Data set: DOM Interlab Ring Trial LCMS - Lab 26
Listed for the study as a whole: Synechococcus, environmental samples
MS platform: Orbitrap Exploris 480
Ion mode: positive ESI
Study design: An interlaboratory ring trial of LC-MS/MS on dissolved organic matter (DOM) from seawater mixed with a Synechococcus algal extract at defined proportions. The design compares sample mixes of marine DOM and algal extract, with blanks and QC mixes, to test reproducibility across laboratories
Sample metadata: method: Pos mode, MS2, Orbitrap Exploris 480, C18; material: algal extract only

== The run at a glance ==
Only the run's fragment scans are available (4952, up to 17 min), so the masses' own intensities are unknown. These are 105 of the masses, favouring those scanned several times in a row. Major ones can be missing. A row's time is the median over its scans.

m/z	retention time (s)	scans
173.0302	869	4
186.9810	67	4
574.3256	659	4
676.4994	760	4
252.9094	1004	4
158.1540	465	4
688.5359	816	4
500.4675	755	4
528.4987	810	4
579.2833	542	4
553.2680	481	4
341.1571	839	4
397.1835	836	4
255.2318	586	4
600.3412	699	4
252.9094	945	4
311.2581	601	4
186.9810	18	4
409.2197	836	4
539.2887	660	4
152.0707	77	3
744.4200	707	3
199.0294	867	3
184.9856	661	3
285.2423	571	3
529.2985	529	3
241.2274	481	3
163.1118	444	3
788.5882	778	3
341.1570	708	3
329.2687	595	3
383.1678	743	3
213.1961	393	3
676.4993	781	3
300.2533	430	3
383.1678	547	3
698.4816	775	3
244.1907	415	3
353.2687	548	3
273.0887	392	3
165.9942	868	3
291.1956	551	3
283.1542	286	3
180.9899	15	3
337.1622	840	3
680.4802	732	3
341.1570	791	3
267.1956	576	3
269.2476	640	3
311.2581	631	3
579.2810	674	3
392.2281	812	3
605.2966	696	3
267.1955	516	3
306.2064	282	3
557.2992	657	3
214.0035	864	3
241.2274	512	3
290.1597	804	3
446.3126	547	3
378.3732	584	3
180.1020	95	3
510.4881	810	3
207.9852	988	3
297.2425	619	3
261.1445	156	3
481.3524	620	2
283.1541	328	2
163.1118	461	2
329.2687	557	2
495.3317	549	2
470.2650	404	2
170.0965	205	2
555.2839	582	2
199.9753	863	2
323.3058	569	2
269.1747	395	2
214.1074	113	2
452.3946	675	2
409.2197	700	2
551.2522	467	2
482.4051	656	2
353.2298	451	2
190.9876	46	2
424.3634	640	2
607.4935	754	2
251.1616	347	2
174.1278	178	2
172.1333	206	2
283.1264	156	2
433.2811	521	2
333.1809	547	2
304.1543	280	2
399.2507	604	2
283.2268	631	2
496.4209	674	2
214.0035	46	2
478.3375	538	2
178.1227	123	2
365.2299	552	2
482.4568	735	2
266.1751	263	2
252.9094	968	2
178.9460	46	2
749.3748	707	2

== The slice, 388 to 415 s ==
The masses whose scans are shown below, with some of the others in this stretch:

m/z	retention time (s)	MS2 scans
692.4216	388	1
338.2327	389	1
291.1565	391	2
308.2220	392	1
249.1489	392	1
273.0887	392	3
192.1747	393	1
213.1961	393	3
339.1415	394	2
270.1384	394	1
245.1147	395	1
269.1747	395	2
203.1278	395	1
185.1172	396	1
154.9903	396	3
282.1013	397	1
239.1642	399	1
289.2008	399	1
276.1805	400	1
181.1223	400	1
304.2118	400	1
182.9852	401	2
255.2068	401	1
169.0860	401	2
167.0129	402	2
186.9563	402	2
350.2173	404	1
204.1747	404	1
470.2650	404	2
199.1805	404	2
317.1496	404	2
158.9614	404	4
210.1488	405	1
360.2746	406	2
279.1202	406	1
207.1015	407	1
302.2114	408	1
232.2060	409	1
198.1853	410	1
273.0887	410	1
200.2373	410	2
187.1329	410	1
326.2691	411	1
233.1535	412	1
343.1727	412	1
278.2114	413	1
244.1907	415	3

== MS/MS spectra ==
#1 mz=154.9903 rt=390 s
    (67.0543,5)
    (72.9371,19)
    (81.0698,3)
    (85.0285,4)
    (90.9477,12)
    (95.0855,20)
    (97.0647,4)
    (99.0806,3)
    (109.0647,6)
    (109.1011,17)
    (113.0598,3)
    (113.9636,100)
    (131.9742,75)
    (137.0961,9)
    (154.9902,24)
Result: Probably not a sample metabolite as such: iron adduct ion, FeC4H7N2O+. Confidence 0.92.

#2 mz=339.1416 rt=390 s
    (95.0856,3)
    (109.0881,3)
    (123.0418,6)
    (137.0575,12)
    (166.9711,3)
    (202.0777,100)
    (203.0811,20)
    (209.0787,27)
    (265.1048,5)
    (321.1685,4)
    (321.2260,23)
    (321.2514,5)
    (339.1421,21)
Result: Tentative composition C15H24NaO7+. Another ion of the same compound would help confirm this.

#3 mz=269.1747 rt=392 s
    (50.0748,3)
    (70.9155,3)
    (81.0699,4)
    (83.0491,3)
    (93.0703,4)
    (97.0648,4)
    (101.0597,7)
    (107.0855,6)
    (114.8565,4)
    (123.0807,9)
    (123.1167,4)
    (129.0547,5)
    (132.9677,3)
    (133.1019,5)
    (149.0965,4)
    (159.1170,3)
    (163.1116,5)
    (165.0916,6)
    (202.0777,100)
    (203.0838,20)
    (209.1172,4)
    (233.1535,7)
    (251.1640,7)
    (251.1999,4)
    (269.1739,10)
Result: Tentative composition C15H25O4+. Some main peaks are unassigned, so the spectrum may be mixed.

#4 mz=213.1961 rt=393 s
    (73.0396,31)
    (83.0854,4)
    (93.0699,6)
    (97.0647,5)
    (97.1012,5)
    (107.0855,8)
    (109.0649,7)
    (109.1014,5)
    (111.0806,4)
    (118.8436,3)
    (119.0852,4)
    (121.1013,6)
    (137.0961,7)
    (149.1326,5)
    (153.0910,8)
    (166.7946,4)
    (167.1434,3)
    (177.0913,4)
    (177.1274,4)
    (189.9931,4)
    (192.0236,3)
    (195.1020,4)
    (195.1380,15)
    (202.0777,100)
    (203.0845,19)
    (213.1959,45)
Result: Likely formula C12H24N2O ([M+H]+, ion C12H25N2O+). Some main peaks are unassigned, so the spectrum may be mixed.

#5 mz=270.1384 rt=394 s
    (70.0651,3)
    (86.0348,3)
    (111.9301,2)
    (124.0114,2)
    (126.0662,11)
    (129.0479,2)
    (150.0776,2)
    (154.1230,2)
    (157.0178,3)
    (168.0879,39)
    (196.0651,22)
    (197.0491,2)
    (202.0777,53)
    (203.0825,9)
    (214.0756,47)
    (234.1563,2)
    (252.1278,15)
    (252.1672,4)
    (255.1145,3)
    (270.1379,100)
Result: Likely formula C11H19N5OS ([M+H]+, ion C11H20N5OS+). Confidence 0.94.
Ranked candidates for C11H19N5OS [M+H]+: CS(=O)c1nc(NC2CC2)nc(NC(C)(C)C)n1 49%; none of these 51%
Fragment ions: 70.0651 C4H8N+; 126.0662 C5H8N3O+ (loss of C6H12N2S); 157.0178 C4H5N4OS+ (loss of C7H15N); 168.0879 C6H10N5O+ (loss of C5H10S); 196.0651 C7H10N5S+ (loss of C4H10O); 197.0491 C7H9N4OS+ (loss of C4H11N); 214.0756 C7H12N5OS+ (loss of C4H8); 252.1278 C11H18N5S+ (loss of H2O); 270.1379 precursor

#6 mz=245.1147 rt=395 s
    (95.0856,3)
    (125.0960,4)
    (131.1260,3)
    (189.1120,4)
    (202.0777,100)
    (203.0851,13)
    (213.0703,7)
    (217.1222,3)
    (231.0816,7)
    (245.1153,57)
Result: The ion is C13H18NaO3+. Another ion of the same compound would help confirm this. Some main peaks are unassigned, so the spectrum may be mixed.

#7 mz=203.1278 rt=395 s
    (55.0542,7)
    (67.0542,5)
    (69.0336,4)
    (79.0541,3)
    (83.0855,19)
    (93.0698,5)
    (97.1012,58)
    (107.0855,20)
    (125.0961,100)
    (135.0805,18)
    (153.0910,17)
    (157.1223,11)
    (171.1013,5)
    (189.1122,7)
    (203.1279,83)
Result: Tentatively COC(=O)CCCCCCCC(=O)O or a related isomer (C10H18O4, [M+H]+). Confidence 0.52.
Ranked candidates for C10H18O4 [M+H]+: COC(=O)CCCCCCCC(=O)O 39%; Sebacic acid, O=C(O)CCCCCCCCC(=O)O 9%; none of these 52%
Fragment ions: 55.0542 C4H7+ (loss of C6H12O4); 67.0542 C5H7+ (loss of C5H12O4); 69.0336 C4H5O+ (loss of C6H14O3); 83.0855 C6H11+ (loss of C4H8O4); 93.0698 C7H9+; 97.1012 C7H13+ (loss of C3H6O4); 107.0855 C8H11+; 125.0961 C8H13O+ (loss of C2H6O3); 135.0805 C9H11O+; 153.0910 C9H13O2+; 157.1223 C9H17O2+ (loss of CH2O2); 171.1013 C9H15O3+ (loss of CH4O); 189.1122 C9H17O4+ (loss of CH2); 203.1279 precursor

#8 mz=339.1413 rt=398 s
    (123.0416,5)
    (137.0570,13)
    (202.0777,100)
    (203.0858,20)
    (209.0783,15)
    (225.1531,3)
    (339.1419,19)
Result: Tentative composition C15H24NaO7+. Some main peaks are unassigned, so the spectrum may be mixed.

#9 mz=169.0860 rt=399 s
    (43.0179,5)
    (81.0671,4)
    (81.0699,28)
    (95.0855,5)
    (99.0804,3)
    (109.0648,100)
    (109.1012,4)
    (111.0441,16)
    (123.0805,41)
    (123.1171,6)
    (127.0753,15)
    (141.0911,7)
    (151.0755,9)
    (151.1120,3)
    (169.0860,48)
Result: The ion is C9H13O3+. Confidence 1.00.
Fragment ions: 43.0179 C2H3O+ (loss of C7H10O2); 81.0699 C6H9+ (loss of C3H4O3); 95.0855 C7H11+ (loss of C2H2O3); 109.0648 C7H9O+ (loss of C2H4O2); 111.0441 C6H7O2+ (loss of C3H6O); 123.0805 C8H11O+ (loss of CH2O2); 127.0753 C7H11O2+ (loss of C2H2O); 141.0911 C8H13O2+ (loss of CO); 151.0755 C9H11O2+ (loss of H2O); 169.0860 precursor

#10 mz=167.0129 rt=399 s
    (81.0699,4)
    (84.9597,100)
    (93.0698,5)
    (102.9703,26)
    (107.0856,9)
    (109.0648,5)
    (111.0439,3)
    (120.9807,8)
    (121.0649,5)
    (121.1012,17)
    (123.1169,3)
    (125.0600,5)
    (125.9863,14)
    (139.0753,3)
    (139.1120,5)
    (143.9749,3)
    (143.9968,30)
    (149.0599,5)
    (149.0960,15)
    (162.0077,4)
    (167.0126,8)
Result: Reads as inorganic or metal-containing ion. This scan alone may not settle the call. Confidence 0.78.

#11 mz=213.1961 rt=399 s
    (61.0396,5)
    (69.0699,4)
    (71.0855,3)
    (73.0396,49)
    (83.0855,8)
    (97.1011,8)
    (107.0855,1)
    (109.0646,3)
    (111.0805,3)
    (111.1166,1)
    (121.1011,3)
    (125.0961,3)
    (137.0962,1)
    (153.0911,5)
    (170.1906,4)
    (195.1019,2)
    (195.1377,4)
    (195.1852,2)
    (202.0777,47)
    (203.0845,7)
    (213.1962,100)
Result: Likely formula C12H24N2O ([M+H]+, ion C12H25N2O+). Confidence 0.83.
Ranked candidates for C12H24N2O [M+H]+: 4,4-ditert-butyl-1,3-diazinan-2-one, CC(C)(C)C1(C(C)(C)C)CCNC(=O)N1 5%; 4-ethyl-4-(3-methylpentyl)-1,3-diazinan-2-one, CCC(C)CCC1(CC)CCNC(=O)N1 4%; 5,5-bis(2-methylpropyl)-1,3-diazinan-2-one, CC(C)CC1(CC(C)C)CNC(=O)NC1 3%; none of these 88%
Fragment ions: 69.0699 C5H9+ (loss of C7H16N2O); 71.0855 C5H11+ (loss of C7H14N2O); 73.0396 C2H5N2O+ (loss of C10H20); 83.0855 C6H11+ (loss of C6H14N2O); 97.1011 C7H13+ (loss of C5H12N2O); 109.0646 C7H9O+; 111.0805 C7H11O+ (loss of C5H14N2); 121.1011 C9H13+; 125.0961 C8H13O+ (loss of C4H12N2); 170.1906 C11H24N+ (loss of HNCO); 213.1962 precursor

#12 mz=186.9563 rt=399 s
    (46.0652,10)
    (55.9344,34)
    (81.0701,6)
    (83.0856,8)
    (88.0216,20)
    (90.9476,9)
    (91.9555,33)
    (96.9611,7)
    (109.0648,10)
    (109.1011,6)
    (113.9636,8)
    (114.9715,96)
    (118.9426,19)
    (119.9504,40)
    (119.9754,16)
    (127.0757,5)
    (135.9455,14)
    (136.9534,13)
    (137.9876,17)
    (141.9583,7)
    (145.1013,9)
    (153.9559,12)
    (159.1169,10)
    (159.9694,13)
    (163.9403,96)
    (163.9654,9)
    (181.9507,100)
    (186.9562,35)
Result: Reads as inorganic or metal-containing ion. Confidence 0.80.

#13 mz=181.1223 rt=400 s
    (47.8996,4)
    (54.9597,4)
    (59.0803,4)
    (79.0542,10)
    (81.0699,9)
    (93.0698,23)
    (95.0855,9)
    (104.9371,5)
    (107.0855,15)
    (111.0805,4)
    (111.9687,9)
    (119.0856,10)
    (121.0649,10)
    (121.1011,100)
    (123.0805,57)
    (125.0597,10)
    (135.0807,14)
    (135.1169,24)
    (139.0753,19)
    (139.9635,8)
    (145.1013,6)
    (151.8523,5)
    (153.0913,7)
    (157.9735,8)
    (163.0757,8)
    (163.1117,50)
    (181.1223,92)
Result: The ion is C11H17O2+. Confidence 1.00.
Fragment ions: 79.0542 C6H7+ (loss of C5H10O2); 81.0699 C6H9+ (loss of C5H8O2); 93.0698 C7H9+ (loss of C4H8O2); 95.0855 C7H11+ (loss of C4H6O2); 107.0855 C8H11+ (loss of C3H6O2); 111.0805 C7H11O+ (loss of C4H6O); 119.0856 C9H11+ (loss of C2H6O2); 121.0649 C8H9O+ (loss of C3H8O); 121.1011 C9H13+ (loss of C2H4O2); 123.0805 C8H11O+ (loss of C3H6O); 125.0597 C7H9O2+ (loss of C4H8); 135.0807 C9H11O+ (loss of C2H6O); 135.1169 C10H15+ (loss of CH2O2); 139.0753 C8H11O2+ (loss of C3H6); 145.1013 C11H13+ (loss of 2 H2O); 153.0913 C9H13O2+ (loss of C2H4); 163.1117 C11H15O+ (loss of H2O); 181.1223 precursor

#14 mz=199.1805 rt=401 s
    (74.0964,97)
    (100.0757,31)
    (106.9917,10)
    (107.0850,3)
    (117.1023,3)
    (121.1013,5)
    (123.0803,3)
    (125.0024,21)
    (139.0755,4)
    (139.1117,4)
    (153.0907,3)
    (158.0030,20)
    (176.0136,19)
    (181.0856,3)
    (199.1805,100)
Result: Tentatively 3-cyclohexyl-1,1-diethylurea, CCN(CC)C(=O)NC1CCCCC1 or a related isomer (C11H22N2O, [M+H]+). Confidence 0.50.
Ranked candidates for C11H22N2O [M+H]+: 3-cyclohexyl-1,1-diethylurea, CCN(CC)C(=O)NC1CCCCC1 47%; none of these 53%
Fragment ions: 74.0964 C4H12N+ (loss of C7H11NO); 100.0757 C5H10NO+ (loss of C6H13N); 121.1013 C9H13+; 139.1117 C9H15O+ (loss of C2H8N2); 199.1805 precursor

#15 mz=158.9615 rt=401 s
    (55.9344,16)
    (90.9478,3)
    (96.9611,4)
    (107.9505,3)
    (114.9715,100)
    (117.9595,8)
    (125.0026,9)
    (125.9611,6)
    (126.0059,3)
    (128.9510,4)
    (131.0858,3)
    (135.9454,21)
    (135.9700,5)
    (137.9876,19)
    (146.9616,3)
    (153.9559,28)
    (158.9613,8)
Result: Reads as salt cluster ion. Confidence 0.80.

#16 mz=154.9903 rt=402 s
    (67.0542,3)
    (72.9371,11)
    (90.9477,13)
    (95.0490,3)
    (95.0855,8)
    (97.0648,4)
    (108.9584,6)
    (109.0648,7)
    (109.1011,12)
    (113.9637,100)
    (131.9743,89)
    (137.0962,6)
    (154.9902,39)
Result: Probably not a sample metabolite as such: iron adduct ion, FeC4H7N2O+. Confidence 0.92.

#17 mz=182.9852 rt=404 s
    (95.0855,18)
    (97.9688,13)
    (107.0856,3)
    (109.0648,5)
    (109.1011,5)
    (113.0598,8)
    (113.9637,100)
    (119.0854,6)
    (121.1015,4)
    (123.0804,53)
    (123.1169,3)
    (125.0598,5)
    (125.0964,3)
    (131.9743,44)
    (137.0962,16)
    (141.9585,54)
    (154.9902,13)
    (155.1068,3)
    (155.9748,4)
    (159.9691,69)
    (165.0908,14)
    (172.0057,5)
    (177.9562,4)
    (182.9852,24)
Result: Losses from the precursor: CO to 154.9902.

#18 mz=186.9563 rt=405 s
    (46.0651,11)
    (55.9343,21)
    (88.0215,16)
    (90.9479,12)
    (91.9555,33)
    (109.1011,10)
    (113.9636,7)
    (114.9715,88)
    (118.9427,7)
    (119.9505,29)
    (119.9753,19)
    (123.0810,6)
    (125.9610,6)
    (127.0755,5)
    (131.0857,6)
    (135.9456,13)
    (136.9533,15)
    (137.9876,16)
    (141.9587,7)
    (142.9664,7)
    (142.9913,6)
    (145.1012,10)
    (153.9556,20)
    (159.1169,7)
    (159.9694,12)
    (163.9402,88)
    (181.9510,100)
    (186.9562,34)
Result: Reads as inorganic or metal-containing ion. Confidence 0.80.

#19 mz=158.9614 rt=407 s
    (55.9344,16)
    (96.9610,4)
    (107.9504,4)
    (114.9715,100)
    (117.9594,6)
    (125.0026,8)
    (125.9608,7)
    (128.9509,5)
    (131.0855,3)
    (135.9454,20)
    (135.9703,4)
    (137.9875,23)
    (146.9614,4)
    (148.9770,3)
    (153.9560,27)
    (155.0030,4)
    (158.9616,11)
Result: Reads as salt cluster ion. Confidence 0.80.

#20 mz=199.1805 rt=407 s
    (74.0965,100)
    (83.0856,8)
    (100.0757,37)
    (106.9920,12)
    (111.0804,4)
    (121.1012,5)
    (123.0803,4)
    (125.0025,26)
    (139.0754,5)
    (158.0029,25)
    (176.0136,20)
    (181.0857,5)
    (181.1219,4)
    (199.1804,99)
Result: Tentatively 3-cyclohexyl-1,1-diethylurea, CCN(CC)C(=O)NC1CCCCC1 or a related isomer (C11H22N2O, [M+H]+). Confidence 0.50.
Ranked candidates for C11H22N2O [M+H]+: 3-cyclohexyl-1,1-diethylurea, CCN(CC)C(=O)NC1CCCCC1 47%; none of these 53%
Fragment ions: 74.0965 C4H12N+ (loss of C7H11NO); 83.0856 C6H11+ (loss of C5H12N2O); 100.0757 C5H10NO+ (loss of C6H13N); 121.1012 C9H13+; 199.1804 precursor

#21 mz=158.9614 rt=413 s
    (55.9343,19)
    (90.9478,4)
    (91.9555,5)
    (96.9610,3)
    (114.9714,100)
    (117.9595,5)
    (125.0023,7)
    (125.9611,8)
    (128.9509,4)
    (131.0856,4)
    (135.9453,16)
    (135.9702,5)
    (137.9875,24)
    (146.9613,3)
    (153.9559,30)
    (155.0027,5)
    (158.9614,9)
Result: Reads as salt cluster ion. Confidence 0.80.

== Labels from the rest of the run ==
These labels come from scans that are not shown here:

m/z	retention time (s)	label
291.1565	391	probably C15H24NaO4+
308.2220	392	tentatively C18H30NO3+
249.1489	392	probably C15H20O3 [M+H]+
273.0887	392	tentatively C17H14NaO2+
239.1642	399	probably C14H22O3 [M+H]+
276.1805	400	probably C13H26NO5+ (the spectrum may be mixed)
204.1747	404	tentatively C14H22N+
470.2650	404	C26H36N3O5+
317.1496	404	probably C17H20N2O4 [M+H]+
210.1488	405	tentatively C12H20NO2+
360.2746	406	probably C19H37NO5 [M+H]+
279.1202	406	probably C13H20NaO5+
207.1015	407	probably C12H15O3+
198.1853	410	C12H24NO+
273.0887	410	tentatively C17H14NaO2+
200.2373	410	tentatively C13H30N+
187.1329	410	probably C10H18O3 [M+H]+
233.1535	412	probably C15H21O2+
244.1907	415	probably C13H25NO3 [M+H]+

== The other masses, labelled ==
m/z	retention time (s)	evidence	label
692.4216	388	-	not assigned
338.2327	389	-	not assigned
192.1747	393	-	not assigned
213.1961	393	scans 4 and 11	probably C12H24N2O [M+H]+ (the spectrum may be mixed)
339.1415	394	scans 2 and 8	tentatively C15H24NaO7+
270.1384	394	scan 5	probably C11H19N5OS [M+H]+
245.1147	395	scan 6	probably C13H18NaO3+ (the spectrum may be mixed)
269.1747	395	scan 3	tentatively C15H25O4+ (the spectrum may be mixed)
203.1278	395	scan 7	tentatively COC(=O)CCCCCCCC(=O)O or an isomer, C10H18O4 [M+H]+
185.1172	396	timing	probably [M+H-H2O]+ of the molecule that gives 203.1278 (tentatively COC(=O)CCCCCCCC(=O)O or an isomer)
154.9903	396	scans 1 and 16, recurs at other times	probably an iron adduct ion (perhaps background, or a peak's tail)
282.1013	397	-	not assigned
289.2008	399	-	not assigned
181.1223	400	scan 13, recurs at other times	C11H17O2+ (perhaps background, or a peak's tail)
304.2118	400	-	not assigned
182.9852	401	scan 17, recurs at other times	not assigned (perhaps background, or a peak's tail)
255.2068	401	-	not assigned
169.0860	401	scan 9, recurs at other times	C9H13O3+ (perhaps background, or a peak's tail)
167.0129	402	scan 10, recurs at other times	probably an inorganic or metal-containing ion (perhaps background, or a peak's tail)
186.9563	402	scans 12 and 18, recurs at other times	probably an inorganic or metal-containing ion (perhaps background, or a peak's tail)
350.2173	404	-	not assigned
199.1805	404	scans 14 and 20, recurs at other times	tentatively 3-cyclohexyl-1,1-diethylurea or an isomer, C11H22N2O [M+H]+ (perhaps background, or a peak's tail)
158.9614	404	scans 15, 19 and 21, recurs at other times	probably a salt cluster ion (perhaps background, or a peak's tail)
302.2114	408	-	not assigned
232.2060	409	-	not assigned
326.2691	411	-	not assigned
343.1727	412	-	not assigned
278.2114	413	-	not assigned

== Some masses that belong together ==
- At 395 s, 2 masses probably come from one molecule, tentatively COC(=O)CCCCCCCC(=O)O or an isomer (C10H18O4): 203.1278 [M+H]+ and 185.1172 [M+H-H2O]+.